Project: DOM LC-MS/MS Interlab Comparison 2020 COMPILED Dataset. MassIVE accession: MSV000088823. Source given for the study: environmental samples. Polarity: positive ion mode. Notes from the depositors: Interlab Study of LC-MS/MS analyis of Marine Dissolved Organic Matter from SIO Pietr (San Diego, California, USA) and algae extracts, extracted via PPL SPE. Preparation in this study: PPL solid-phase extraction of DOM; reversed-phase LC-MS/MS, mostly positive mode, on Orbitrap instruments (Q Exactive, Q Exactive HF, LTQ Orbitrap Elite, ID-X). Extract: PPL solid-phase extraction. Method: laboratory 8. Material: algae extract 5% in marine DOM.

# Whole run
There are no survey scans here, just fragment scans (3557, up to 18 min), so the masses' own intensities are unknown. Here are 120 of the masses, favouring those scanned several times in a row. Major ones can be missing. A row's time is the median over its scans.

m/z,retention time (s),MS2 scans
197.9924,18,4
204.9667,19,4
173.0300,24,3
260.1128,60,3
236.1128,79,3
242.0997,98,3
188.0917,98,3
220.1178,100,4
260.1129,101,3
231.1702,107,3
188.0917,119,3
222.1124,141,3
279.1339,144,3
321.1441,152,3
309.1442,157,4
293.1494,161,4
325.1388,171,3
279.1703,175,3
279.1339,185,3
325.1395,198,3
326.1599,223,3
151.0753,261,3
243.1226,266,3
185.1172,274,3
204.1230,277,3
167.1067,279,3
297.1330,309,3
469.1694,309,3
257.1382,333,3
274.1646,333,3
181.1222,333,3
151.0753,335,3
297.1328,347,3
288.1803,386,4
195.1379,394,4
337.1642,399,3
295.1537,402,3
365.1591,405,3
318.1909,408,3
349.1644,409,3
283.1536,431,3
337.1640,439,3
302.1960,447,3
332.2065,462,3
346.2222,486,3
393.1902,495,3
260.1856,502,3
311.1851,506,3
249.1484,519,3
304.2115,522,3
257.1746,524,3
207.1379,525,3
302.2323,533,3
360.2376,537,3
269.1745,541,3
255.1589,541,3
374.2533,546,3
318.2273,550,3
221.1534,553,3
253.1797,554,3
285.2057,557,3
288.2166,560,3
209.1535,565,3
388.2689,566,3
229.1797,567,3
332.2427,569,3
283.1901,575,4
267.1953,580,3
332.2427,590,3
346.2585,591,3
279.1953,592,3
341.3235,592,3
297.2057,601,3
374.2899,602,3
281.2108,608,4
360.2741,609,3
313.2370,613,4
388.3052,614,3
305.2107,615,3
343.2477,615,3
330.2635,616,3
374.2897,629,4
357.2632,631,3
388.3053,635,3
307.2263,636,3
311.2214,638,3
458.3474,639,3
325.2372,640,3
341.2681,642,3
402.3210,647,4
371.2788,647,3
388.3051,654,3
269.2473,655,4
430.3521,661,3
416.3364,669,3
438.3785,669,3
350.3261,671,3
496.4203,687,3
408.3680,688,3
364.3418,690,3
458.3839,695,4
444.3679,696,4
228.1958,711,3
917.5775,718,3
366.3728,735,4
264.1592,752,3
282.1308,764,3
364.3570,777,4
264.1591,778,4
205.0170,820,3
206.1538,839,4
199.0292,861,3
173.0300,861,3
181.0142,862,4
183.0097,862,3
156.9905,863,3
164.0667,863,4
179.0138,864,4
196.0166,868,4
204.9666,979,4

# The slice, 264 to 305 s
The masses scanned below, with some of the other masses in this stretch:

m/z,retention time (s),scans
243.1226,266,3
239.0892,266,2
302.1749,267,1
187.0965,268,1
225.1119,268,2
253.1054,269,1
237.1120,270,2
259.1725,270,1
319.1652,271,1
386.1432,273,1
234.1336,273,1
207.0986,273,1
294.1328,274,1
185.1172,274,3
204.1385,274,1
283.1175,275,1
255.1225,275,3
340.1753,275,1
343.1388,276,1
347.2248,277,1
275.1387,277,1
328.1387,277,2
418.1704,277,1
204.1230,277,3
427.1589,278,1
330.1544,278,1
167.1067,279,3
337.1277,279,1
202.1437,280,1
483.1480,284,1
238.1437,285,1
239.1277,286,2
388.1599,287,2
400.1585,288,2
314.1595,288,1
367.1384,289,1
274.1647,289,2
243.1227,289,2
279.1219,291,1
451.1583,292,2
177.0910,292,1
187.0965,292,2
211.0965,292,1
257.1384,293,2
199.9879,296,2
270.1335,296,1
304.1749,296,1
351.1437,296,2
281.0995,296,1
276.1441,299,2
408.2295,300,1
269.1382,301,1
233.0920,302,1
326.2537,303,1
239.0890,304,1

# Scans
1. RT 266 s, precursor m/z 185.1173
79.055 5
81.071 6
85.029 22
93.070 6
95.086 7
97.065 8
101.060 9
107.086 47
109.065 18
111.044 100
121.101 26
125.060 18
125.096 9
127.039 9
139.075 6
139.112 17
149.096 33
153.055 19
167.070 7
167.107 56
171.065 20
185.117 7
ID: C10H17O3+; most likely C10H16O3 as [M+H]+. No structure assigned. (p = 0.92).
Fragment ions:
m/z 79.055 C6H7+
m/z 81.071 C6H9+
m/z 85.029 C4H5O2+
m/z 93.070 C7H9+ (loss of C3H8O3)
m/z 95.086 C7H11+ (loss of C3H6O3)
m/z 97.065 C6H9O+ (loss of C4H8O2)
m/z 101.060 C5H9O2+ (loss of C5H8O)
m/z 107.086 C8H11+ (loss of C2H6O3)
m/z 109.065 C7H9O+ (loss of C3H8O2)
m/z 111.044 C6H7O2+ (loss of C4H10O)
m/z 121.101 C9H13+ (loss of CH2O2 + H2O)
m/z 125.060 C7H9O2+ (loss of C3H8O)
m/z 125.096 C8H13O+ (loss of C2H4O2)
m/z 127.039 C6H7O3+ (loss of C4H10)
m/z 139.075 C8H11O2+ (loss of C2H6O)
m/z 139.112 C9H15O+ (loss of CH2O2)
m/z 149.096 C10H13O+ (loss of 2 H2O)
m/z 167.107 C10H15O2+ (loss of H2O)
m/z 185.117 C10H17O3+ (precursor)

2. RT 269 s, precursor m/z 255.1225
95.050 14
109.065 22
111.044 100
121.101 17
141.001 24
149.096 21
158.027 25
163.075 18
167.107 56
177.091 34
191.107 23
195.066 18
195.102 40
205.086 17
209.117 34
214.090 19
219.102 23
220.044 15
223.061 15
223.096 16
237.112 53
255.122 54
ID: The ion is C13H19O5+. (p = 0.99).
Fragment ions:
m/z 95.050 C6H7O+
m/z 109.065 C7H9O+
m/z 111.044 C6H7O2+
m/z 121.101 C9H13+
m/z 149.096 C10H13O+
m/z 163.075 C10H11O2+ (loss of C3H8O3)
m/z 167.107 C10H15O2+ (loss of C3H4O3)
m/z 177.091 C11H13O2+ (loss of C2H6O3)
m/z 191.107 C12H15O2+ (loss of CH2O2 + H2O)
m/z 195.066 C10H11O4+ (loss of C3H8O)
m/z 195.102 C11H15O3+ (loss of C2H4O2)
m/z 205.086 C12H13O3+
m/z 209.117 C12H17O3+ (loss of CH2O2)
m/z 219.102 C13H15O3+ (loss of 2 H2O)
m/z 223.096 C12H15O4+ (loss of CH4O)
m/z 237.112 C13H17O4+ (loss of H2O)
m/z 255.122 C13H19O5+ (precursor)

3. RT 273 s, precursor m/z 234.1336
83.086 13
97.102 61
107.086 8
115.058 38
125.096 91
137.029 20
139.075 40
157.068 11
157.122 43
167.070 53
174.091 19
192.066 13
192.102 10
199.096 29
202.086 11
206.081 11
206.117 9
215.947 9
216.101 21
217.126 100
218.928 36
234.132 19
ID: C10H20NO5+; most likely C10H16O5 as [M+NH4]+. No structure assigned. A better scan would help confirm this. (p = 0.92).
Fragment ions:
m/z 83.086 C6H11+
m/z 97.102 C7H13+
m/z 107.086 C8H11+
m/z 125.096 C8H13O+
m/z 139.075 C8H11O2+
m/z 157.122 C9H17O2+ (loss of CH3NO3)
m/z 167.070 C9H11O3+
m/z 199.096 C10H15O4+ (loss of H2O + NH3)
m/z 234.132 C10H20NO5+ (precursor)

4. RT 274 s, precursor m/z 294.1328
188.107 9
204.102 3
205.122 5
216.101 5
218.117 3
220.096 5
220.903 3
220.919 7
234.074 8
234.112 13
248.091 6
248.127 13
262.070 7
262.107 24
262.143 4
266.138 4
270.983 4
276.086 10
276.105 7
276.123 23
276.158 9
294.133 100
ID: The ion is C15H20NO5+. A better scan would help confirm this.

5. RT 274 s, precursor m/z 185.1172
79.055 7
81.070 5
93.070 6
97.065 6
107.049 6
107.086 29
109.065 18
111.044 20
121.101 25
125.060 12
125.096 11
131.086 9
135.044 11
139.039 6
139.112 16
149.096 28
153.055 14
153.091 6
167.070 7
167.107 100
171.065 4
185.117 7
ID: C10H17O3+; most likely C10H16O3 as [M+H]+. No structure assigned. (p = 0.81).
Fragment ions:
m/z 79.055 C6H7+
m/z 81.070 C6H9+
m/z 93.070 C7H9+ (loss of C3H8O3)
m/z 97.065 C6H9O+ (loss of C4H8O2)
m/z 107.049 C7H7O+
m/z 107.086 C8H11+ (loss of C2H6O3)
m/z 109.065 C7H9O+ (loss of C3H8O2)
m/z 111.044 C6H7O2+ (loss of C4H10O)
m/z 121.101 C9H13+ (loss of CH2O2 + H2O)
m/z 125.060 C7H9O2+ (loss of C3H8O)
m/z 125.096 C8H13O+ (loss of C2H4O2)
m/z 131.086 C10H11+ (loss of 3 H2O)
m/z 139.112 C9H15O+ (loss of CH2O2)
m/z 149.096 C10H13O+ (loss of 2 H2O)
m/z 153.091 C9H13O2+ (loss of CH4O)
m/z 167.107 C10H15O2+ (loss of H2O)
m/z 185.117 C10H17O3+ (precursor)

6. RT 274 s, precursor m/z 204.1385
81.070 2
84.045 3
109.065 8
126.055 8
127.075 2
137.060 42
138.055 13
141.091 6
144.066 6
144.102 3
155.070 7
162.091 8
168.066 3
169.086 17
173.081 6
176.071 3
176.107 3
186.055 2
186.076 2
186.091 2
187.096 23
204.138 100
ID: Ion formula probably C13H18NO+. May be an in-source fragment.

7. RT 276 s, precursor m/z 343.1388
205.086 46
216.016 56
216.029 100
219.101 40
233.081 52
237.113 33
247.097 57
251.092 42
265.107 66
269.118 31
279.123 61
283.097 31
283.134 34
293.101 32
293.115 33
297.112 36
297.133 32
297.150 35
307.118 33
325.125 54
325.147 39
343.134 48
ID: The ion is C16H23O8+. This ion alone may not settle the call. (p = 0.96).
Fragment ions:
m/z 205.086 C12H13O3+
m/z 233.081 C13H13O4+
m/z 237.113 C13H17O4+
m/z 247.097 C14H15O4+
m/z 251.092 C13H15O5+ (loss of C3H8O3)
m/z 265.107 C14H17O5+ (loss of C2H6O3)
m/z 279.123 C15H19O5+ (loss of CH2O2 + H2O)
m/z 297.133 C15H21O6+ (loss of CH2O2)
m/z 307.118 C16H19O6+ (loss of 2 H2O)

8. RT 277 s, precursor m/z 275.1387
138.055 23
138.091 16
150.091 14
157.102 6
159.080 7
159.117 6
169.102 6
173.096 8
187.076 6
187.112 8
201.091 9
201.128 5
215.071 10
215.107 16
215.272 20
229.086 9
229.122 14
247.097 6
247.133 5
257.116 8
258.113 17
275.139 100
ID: Ion formula probably C15H19N2O3+. (p = 0.59).
Fragment ions:
m/z 138.055 C7H8NO2+
m/z 138.091 C8H12NO+
m/z 150.091 C9H12NO+
m/z 157.102 C12H13+
m/z 159.080 C11H11O+
m/z 159.117 C12H15+
m/z 169.102 C13H13+
m/z 173.096 C12H13O+
m/z 187.076 C12H11O2+ (loss of C3H8N2O)
m/z 187.112 C13H15O+ (loss of C2H4N2O2)
m/z 201.091 C13H13O2+ (loss of C2H6N2O)
m/z 201.128 C14H17O+ (loss of CH2N2O2)
m/z 215.071 C13H11O3+ (loss of C2H8N2)
m/z 215.107 C14H15O2+ (loss of CH4N2O)
m/z 229.086 C14H13O3+ (loss of CH6N2)
m/z 258.113 C15H16NO3+ (loss of NH3)
m/z 275.139 C15H19N2O3+ (precursor)

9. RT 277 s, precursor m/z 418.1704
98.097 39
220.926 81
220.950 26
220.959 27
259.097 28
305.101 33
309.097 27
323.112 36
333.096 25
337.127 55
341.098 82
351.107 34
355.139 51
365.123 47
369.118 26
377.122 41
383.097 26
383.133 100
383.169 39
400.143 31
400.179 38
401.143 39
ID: Ion formula probably C18H28NO10+.

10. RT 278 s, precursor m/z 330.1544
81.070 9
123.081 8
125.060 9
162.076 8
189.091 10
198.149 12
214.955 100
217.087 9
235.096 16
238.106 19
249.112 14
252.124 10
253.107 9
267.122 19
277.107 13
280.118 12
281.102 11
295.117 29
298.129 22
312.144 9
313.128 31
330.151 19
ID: The ion is C15H24NO7+.

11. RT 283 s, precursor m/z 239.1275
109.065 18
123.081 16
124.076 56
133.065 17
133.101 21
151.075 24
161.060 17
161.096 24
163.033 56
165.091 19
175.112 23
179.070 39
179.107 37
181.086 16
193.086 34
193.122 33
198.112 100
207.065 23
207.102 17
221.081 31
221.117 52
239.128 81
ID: C13H19O4+; most likely C13H18O4 as [M+H]+. No structure assigned. (p = 0.86).
Fragment ions:
m/z 109.065 C7H9O+
m/z 123.081 C8H11O+
m/z 133.065 C9H9O+
m/z 133.101 C10H13+
m/z 151.075 C9H11O2+ (loss of C4H8O2)
m/z 161.060 C10H9O2+
m/z 161.096 C11H13O+ (loss of C2H6O3)
m/z 165.091 C10H13O2+ (loss of C3H6O2)
m/z 175.112 C12H15O+ (loss of CH2O2 + H2O)
m/z 179.070 C10H11O3+ (loss of C3H8O)
m/z 179.107 C11H15O2+ (loss of C2H4O2)
m/z 181.086 C10H13O3+ (loss of C3H6O)
m/z 193.086 C11H13O3+ (loss of C2H6O)
m/z 193.122 C12H17O2+ (loss of CH2O2)
m/z 207.102 C12H15O3+ (loss of CH4O)
m/z 221.117 C13H17O3+ (loss of H2O)
m/z 239.128 C13H19O4+ (precursor)

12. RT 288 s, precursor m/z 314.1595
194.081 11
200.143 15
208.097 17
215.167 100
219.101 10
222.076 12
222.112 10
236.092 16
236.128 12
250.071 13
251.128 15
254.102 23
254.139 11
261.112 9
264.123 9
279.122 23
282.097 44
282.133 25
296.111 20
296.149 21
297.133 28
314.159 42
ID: The ion is C15H24NO6+.

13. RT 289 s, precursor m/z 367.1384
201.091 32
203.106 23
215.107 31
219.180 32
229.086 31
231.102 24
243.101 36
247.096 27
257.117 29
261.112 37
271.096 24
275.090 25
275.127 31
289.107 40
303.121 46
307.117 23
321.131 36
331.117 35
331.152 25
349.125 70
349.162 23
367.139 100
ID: C18H23O8+; most likely C18H22O8 as [M+H]+. No structure assigned. (p = 0.88).
Fragment ions:
m/z 201.091 C13H13O2+
m/z 203.106 C13H15O2+
m/z 215.107 C14H15O2+
m/z 229.086 C14H13O3+
m/z 231.102 C14H15O3+
m/z 243.101 C15H15O3+
m/z 247.096 C14H15O4+
m/z 257.117 C16H17O3+
m/z 261.112 C15H17O4+
m/z 289.107 C16H17O5+ (loss of C2H6O3)
m/z 307.117 C16H19O6+ (loss of C2H4O2)
m/z 367.139 C18H23O8+ (precursor)

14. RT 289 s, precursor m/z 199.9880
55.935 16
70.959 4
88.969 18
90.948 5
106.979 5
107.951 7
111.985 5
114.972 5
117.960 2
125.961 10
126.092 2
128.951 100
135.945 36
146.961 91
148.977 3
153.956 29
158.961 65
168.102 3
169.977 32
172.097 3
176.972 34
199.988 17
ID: Reads as inorganic or metal-containing ion. (p = 0.80)

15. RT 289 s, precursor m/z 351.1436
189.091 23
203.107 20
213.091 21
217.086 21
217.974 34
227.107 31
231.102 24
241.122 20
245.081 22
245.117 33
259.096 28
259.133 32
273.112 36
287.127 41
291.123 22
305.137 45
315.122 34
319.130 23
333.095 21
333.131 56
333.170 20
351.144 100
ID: C18H23O7+; most likely C18H22O7 as [M+H]+. No structure assigned. (p = 0.85).
Fragment ions:
m/z 189.091 C12H13O2+
m/z 203.107 C13H15O2+
m/z 213.091 C14H13O2+
m/z 217.086 C13H13O3+
m/z 227.107 C15H15O2+
m/z 231.102 C14H15O3+
m/z 241.122 C16H17O2+
m/z 245.081 C14H13O4+
m/z 245.117 C15H17O3+
m/z 259.096 C15H15O4+ (loss of C3H8O3)
m/z 259.133 C16H19O3+ (loss of C2H4O4)
m/z 273.112 C16H17O4+ (loss of C2H6O3)
m/z 291.123 C16H19O5+ (loss of C2H4O2)
m/z 351.144 C18H23O7+ (precursor)

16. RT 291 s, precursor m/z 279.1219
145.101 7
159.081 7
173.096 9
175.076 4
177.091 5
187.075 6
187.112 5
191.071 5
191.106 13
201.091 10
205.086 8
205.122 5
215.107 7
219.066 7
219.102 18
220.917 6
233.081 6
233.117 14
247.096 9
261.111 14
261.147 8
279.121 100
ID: Mass differences fit H2O to 261.111, CH4O to 247.096, CH2O2 to 233.117, C2H4O2 to 219.102. Small ions: 145.101 C11H13+.

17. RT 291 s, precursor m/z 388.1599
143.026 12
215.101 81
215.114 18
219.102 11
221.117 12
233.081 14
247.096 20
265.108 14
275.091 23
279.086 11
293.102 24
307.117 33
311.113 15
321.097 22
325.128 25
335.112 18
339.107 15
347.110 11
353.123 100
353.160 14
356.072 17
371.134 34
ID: Ion formula probably C17H26NO9+. (p = 0.87).
Fragment ions:
m/z 219.102 C13H15O3+
m/z 221.117 C13H17O3+
m/z 247.096 C14H15O4+
m/z 265.108 C14H17O5+
m/z 275.091 C15H15O5+
m/z 279.086 C14H15O6+
m/z 293.102 C15H17O6+
m/z 307.117 C16H19O6+
m/z 311.113 C15H19O7+ (loss of C2H7NO2)
m/z 321.097 C16H17O7+
m/z 325.128 C16H21O7+ (loss of CH5NO2)
m/z 335.112 C17H19O7+ (loss of 2 H2O + NH3)
m/z 339.107 C16H19O8+
m/z 353.123 C17H21O8+ (loss of H2O + NH3)
m/z 371.134 C17H23O9+ (loss of NH3)

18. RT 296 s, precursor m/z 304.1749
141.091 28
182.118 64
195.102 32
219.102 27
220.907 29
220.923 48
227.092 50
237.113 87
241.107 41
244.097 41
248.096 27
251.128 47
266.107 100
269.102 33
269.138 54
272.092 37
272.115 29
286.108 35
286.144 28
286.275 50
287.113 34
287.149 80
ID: Ion formula probably C14H26NO6+. (p = 0.54).
Fragment ions:
m/z 141.091 C8H13O2+
m/z 182.118 C10H16NO2+
m/z 195.102 C11H15O3+
m/z 219.102 C13H15O3+
m/z 227.092 C11H15O5+
m/z 237.113 C13H17O4+
m/z 241.107 C12H17O5+
m/z 251.128 C14H19O4+ (loss of 2 H2O + NH3)
m/z 269.138 C14H21O5+ (loss of H2O + NH3)
m/z 287.149 C14H23O6+ (loss of NH3)

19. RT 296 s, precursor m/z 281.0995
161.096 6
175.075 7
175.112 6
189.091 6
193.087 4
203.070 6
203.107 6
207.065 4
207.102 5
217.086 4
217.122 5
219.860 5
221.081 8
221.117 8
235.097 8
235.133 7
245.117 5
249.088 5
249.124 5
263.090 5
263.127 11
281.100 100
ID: The ion is C12H18NaO6+. This ion alone may not settle the call. (p = 0.98).
Fragment ions:
m/z 161.096 C11H13O+
m/z 175.075 C11H11O2+
m/z 189.091 C12H13O2+
m/z 193.087 C11H13O3+
m/z 203.070 C12H11O3+
m/z 207.065 C11H11O4+
m/z 207.102 C12H15O3+
m/z 221.081 C12H13O4+
m/z 263.090 C12H16NaO5+ (loss of H2O)
m/z 281.100 C12H18NaO6+ (precursor)

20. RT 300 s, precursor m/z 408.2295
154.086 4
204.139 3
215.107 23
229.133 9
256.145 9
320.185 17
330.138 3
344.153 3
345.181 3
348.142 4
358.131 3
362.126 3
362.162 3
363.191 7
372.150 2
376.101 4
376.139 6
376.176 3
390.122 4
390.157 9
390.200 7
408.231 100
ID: Small ions: 154.086 C8H12NO2+.

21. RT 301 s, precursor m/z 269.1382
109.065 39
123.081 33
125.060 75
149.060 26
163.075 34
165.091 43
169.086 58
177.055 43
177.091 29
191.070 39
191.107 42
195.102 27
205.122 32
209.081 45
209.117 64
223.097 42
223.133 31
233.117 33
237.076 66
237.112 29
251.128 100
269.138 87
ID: C14H21O5+; most likely C14H20O5 as [M+H]+. No structure assigned. (p = 0.89).
Fragment ions:
m/z 109.065 C7H9O+
m/z 123.081 C8H11O+
m/z 125.060 C7H9O2+
m/z 149.060 C9H9O2+
m/z 163.075 C10H11O2+
m/z 165.091 C10H13O2+
m/z 169.086 C9H13O3+
m/z 177.091 C11H13O2+ (loss of C3H8O3)
m/z 191.070 C11H11O3+
m/z 191.107 C12H15O2+ (loss of C2H6O3)
m/z 195.102 C11H15O3+ (loss of C3H6O2)
m/z 205.122 C13H17O2+ (loss of CH2O2 + H2O)
m/z 209.081 C11H13O4+ (loss of C3H8O)
m/z 209.117 C12H17O3+ (loss of C2H4O2)
m/z 223.097 C12H15O4+ (loss of C2H6O)
m/z 223.133 C13H19O3+ (loss of CH2O2)
m/z 233.117 C14H17O3+ (loss of 2 H2O)
m/z 251.128 C14H19O4+ (loss of H2O)
m/z 269.138 C14H21O5+ (precursor)

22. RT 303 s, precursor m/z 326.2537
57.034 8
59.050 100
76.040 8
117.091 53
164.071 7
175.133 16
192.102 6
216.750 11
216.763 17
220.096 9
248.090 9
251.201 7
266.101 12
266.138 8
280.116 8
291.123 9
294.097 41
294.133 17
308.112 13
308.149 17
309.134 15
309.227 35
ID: [M+NH4]+ of C15H32O6; probably PPG (5), CC(O)COC(C)COC(C)COC(C)COC(C)CO or a near isomer. (p = 0.77).
Fragment ions:
m/z 57.034 C3H5O+
m/z 59.050 C3H7O+
m/z 117.091 C6H13O2+
m/z 175.133 C9H19O3+
m/z 309.227 C15H33O6+ (loss of NH3)
Chance of each structure for C15H32O6 [M+NH4]+:
PPG (5), CC(O)COC(C)COC(C)COC(C)COC(C)CO (27%)
OCCCOCCCOCCCOCCCOCCCO (9%)
none of these (64%)

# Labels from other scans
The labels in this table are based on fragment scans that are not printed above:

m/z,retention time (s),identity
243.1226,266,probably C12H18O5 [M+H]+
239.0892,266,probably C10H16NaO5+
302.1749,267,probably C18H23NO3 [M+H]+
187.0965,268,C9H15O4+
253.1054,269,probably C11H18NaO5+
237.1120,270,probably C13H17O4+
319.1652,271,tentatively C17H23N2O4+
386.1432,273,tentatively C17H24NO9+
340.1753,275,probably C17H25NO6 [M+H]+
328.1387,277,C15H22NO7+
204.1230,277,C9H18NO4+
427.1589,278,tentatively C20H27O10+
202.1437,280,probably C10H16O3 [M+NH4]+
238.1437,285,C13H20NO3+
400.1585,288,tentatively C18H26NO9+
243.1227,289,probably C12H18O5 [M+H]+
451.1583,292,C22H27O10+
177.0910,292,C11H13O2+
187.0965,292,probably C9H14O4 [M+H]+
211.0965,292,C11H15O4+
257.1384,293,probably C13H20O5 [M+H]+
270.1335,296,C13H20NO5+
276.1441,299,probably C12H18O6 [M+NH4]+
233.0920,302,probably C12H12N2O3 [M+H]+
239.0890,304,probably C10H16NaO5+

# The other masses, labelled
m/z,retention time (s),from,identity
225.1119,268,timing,probably [M+H-H2O]+ of the molecule that gives 243.1226 (C12H18O5)
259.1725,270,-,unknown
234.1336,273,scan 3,probably C10H16O5 [M+NH4]+
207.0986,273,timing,probably [M+Na]+ of the molecule that gives 185.1172 (C10H16O3)
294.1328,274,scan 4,probably C15H20NO5+
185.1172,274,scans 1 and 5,probably C10H16O3 [M+H]+
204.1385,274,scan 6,tentatively C13H18NO+
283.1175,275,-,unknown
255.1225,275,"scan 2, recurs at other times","C13H19O5+ (perhaps background, or a peak's tail)"
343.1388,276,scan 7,probably C16H23O8+
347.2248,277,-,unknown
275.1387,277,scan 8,tentatively C15H19N2O3+
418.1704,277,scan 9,tentatively C18H28NO10+
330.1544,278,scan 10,probably C15H24NO7+
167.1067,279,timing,probably [M+H-H2O]+ of the molecule that gives 185.1172 (C10H16O3)
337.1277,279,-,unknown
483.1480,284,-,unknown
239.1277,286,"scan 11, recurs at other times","probably C13H18O4 [M+H]+ (perhaps background, or a peak's tail)"
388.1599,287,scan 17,tentatively C17H26NO9+
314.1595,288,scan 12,probably C15H24NO6+
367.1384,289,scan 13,probably C18H22O8 [M+H]+
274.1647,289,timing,probably [M+NH4]+ of the molecule that gives 257.1384 (C13H20O5)
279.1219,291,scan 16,unknown
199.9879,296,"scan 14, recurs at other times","probably an inorganic or metal-containing ion (perhaps background, or a peak's tail)"
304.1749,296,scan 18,tentatively C14H26NO6+
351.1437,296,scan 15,probably C18H22O7 [M+H]+
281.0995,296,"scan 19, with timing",probably [M+Na]+ of the molecule that gives 276.1441 (C12H18O6)
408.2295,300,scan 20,unknown
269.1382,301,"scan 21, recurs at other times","probably C14H20O5 [M+H]+ (perhaps background, or a peak's tail)"
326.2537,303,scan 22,"likely PPG (5) or an isomer, C15H32O6 [M+NH4]+, usually a lab contaminant"

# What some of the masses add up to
- At 266 s, 2 masses probably come from one molecule, C12H18O5: 243.1226 [M+H]+ and 225.1119 [M+H-H2O]+.
- At 274 s, 3 masses probably come from one molecule, C10H16O3: 185.1172 [M+H]+, 207.0986 [M+Na]+ and 167.1067 [M+H-H2O]+.
- At 293 s, 2 masses probably come from one molecule, C13H20O5: 257.1384 [M+H]+ and 274.1647 [M+NH4]+.
- At 299 s, 2 masses probably come from one molecule, C12H18O6: 276.1441 [M+NH4]+ and 281.0995 [M+Na]+.